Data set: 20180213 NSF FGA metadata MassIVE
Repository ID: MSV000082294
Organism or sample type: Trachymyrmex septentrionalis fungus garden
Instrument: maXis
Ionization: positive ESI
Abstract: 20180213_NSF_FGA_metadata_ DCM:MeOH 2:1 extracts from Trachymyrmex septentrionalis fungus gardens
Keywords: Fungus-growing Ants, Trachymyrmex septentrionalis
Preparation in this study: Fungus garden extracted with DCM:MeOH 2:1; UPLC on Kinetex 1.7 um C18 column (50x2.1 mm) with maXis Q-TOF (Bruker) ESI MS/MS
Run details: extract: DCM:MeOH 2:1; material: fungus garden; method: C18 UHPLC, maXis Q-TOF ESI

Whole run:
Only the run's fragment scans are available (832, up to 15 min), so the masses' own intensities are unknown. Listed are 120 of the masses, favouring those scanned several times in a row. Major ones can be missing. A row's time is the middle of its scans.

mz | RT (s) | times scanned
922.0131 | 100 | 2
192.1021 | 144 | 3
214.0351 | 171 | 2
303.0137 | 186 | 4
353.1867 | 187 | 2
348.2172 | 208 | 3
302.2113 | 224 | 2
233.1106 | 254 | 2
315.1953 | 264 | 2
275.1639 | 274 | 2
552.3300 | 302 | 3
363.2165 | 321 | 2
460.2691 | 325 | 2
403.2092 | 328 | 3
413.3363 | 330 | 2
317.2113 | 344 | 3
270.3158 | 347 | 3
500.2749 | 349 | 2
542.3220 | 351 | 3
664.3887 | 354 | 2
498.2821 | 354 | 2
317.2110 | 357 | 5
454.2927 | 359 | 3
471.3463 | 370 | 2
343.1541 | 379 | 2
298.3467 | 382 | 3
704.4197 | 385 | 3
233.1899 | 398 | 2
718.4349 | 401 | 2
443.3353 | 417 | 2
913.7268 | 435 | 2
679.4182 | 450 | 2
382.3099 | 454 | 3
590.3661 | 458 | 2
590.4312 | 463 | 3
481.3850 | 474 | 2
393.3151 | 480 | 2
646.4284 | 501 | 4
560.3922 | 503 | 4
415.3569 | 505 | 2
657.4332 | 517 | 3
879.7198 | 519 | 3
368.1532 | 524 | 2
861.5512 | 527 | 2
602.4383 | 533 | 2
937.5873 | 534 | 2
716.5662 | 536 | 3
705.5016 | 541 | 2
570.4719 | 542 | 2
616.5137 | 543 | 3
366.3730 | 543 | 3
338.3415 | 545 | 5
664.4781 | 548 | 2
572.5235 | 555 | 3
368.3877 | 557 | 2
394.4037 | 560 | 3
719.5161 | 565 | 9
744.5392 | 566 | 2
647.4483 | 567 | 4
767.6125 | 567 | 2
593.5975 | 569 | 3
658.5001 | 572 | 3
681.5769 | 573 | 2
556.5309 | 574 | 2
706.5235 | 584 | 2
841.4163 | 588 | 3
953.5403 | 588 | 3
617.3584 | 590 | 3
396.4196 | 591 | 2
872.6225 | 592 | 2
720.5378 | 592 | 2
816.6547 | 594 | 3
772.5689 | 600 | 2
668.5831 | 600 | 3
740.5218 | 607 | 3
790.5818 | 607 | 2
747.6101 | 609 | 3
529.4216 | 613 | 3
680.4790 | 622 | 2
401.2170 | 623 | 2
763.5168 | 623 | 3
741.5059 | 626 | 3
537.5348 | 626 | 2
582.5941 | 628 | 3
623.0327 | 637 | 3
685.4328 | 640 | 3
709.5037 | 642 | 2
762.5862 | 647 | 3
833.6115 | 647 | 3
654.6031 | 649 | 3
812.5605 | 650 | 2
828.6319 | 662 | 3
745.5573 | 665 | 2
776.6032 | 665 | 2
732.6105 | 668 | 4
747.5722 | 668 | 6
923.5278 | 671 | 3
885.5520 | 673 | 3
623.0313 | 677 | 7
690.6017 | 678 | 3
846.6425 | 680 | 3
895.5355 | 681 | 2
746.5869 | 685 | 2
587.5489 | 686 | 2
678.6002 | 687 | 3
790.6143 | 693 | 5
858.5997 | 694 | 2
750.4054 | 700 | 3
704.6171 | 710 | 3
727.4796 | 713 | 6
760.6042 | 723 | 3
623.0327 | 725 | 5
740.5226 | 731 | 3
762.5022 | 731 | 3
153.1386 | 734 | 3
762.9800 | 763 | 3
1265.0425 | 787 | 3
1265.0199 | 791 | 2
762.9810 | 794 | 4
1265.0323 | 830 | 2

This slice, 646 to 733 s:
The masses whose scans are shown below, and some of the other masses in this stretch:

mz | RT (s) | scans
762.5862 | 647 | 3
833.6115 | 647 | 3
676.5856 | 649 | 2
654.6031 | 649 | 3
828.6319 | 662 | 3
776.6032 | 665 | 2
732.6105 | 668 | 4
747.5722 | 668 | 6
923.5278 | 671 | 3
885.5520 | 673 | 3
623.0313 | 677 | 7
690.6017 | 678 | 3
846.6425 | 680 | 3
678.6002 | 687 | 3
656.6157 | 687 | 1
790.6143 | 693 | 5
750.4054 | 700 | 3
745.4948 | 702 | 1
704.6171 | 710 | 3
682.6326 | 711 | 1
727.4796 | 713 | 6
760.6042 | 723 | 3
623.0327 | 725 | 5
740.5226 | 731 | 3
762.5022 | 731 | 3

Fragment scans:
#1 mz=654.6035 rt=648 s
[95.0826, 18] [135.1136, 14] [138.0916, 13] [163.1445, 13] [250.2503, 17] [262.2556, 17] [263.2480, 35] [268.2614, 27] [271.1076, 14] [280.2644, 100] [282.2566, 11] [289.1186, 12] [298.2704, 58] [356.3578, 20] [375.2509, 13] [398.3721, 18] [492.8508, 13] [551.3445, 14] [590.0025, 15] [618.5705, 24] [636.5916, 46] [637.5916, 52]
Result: Tentatively the lipid Cer 40:1;O4 (C40H79NO5, [M+H]+). Some main peaks are unassigned, so the spectrum may be mixed.

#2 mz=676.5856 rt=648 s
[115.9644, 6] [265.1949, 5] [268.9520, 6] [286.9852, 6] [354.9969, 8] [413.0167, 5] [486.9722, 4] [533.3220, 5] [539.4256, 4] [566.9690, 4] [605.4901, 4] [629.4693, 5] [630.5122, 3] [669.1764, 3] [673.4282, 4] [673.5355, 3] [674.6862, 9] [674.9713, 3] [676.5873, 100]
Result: Comes out with scan 1, and the two masses fit one molecule, C40H79NO5, as [M+H]+ there and [M+Na]+ here. The ion is then C40H79NNaO5+.

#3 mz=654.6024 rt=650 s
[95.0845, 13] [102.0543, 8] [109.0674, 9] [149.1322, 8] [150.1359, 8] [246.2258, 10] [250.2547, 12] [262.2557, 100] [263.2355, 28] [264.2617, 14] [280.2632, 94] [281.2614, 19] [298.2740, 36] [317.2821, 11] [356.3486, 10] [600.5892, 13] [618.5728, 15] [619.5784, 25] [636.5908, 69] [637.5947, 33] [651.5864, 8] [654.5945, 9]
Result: Ion formula C40H80NO5+; adduct and structure open. (p = 0.98).
Annotated peaks: 95.0845 C7H11+; 102.0543 C4H8NO2+; 149.1322 C11H17+; 263.2355 C18H31O+; 280.2632 C18H34NO+; 298.2740 C18H36NO2+; 317.2821 C22H37O+; 356.3486 C22H46NO2+; 600.5892 C37H78NO4+ loss of C3H2O; 636.5908 C40H78NO4+ loss of H2O; 654.5945 C40H80NO5+ precursor

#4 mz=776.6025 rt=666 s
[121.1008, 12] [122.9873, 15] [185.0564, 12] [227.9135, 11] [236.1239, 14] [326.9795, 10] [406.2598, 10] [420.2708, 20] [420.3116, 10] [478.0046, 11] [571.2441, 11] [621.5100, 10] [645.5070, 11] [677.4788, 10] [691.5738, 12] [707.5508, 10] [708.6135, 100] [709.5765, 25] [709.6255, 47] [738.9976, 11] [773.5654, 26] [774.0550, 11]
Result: Small ions: 121.1008 C9H13+. Formula: undetermined. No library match.

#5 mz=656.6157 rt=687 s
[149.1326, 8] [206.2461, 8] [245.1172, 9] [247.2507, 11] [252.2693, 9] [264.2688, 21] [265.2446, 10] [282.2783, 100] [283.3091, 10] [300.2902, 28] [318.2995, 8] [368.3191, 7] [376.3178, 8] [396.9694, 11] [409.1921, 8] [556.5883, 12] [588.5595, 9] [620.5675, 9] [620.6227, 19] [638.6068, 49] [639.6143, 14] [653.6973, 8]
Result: Ion formula C40H82NO5+; adduct and structure open. (p = 0.97).
Annotated peaks: 149.1326 C11H17+; 252.2693 C17H34N+; 264.2688 C18H34N+; 282.2783 C18H36NO+; 300.2902 C18H38NO2+; 318.2995 C18H40NO3+; 588.5595 C35H74NO5+ loss of C5H8; 638.6068 C40H80NO4+ loss of H2O

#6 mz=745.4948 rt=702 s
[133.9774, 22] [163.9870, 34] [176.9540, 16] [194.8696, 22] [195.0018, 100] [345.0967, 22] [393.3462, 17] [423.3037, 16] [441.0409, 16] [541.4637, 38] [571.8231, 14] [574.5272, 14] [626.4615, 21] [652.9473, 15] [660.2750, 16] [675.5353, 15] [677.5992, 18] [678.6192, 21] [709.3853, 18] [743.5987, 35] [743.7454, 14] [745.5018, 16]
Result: Tentative composition C38H75NaO10P+.
Annotated peaks: 176.9540 C2H3NaO6P+; 195.0018 C3H9NaO6P+; 423.3037 C23H44NaO5+; 541.4637 C36H61O3+; 745.5018 C38H75NaO10P+ precursor

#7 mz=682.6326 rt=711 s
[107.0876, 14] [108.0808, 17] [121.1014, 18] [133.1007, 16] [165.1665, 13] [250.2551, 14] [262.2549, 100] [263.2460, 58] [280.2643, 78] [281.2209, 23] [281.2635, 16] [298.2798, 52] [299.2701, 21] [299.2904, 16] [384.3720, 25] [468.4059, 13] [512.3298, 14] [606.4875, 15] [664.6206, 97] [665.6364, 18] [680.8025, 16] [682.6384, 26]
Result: Ion formula C42H84NO5+; adduct and structure open.

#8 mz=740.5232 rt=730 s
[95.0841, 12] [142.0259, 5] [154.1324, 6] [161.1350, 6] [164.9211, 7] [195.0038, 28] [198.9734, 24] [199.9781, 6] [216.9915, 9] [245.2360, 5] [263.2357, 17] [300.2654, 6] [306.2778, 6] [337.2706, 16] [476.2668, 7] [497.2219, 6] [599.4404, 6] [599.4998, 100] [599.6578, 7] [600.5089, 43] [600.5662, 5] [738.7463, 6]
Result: [M+H]+ of PE 36:4, C41H74NO8P (rule-based lipid annotation).
Annotated peaks: 95.0841 C7H11+; 142.0259 C2H9NO4P+; 195.0038 C5H8O6P+; 263.2357 C18H31O+; 306.2778 C20H36NO+; 337.2706 C21H37O3+; 599.4404 C34H64O6P+; 599.4998 C39H67O4+; 600.5089 C35H71NO4P+

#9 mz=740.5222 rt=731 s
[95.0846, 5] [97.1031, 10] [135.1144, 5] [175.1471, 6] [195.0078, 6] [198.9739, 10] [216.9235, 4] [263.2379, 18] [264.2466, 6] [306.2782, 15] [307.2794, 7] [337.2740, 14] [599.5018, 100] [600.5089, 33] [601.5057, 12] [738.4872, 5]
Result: phosphatidylethanolamine; PE 36:4; C41H74NO8P; [M+H]+. Only the total of carbons and double bonds is known.
Annotated peaks: 95.0846 C7H11+; 175.1471 C13H19+; 263.2379 C18H31O+; 306.2782 C20H36NO+; 337.2740 C21H37O3+; 599.5018 C39H67O4+; 600.5089 C35H71NO4P+

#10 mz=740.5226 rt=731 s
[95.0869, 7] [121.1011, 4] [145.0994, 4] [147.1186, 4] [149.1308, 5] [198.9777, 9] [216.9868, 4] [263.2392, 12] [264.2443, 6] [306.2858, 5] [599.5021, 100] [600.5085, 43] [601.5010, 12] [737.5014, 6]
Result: phosphatidylethanolamine; PE 36:4; C41H74NO8P; [M+H]+. Only the total of carbons and double bonds is known.
Annotated peaks: 121.1011 C9H13+; 149.1308 C11H17+; 198.9777 C7H4O5P+; 599.5021 C39H67O4+; 600.5085 C35H71NO4P+

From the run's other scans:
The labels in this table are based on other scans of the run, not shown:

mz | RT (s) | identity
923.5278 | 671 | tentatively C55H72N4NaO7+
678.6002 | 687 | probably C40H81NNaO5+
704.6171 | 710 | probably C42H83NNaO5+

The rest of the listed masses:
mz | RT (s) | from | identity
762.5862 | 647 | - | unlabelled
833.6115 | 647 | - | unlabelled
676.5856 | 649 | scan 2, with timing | probably [M+Na]+ of the molecule that gives 654.6031 (tentatively Cer 40:1;O4)
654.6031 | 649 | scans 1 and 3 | tentatively Cer 40:1;O4, C40H79NO5 [M+H]+ (the spectrum may be mixed)
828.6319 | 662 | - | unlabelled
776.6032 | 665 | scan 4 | unlabelled
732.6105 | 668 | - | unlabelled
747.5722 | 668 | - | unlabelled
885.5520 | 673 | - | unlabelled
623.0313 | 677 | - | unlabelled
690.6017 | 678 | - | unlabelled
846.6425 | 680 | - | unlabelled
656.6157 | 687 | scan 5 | C40H82NO5+
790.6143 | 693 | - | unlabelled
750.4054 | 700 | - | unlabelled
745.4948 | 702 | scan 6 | tentatively C38H75NaO10P+
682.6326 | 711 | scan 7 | probably C42H84NO5+
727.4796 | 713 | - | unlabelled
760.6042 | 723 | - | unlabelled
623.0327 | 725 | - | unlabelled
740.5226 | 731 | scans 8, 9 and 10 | PE 36:4, C41H74NO8P [M+H]+
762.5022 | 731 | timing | probably [M+Na]+ of the molecule that gives 740.5226 (PE 36:4)

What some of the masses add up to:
- At 649 s, 2 masses probably come from one molecule, tentatively Cer 40:1;O4 (C40H79NO5): 654.6031 [M+H]+ and 676.5856 [M+Na]+.
- At 731 s, 2 masses probably come from one molecule, PE 36:4 (C41H74NO8P): 740.5226 [M+H]+ and 762.5022 [M+Na]+.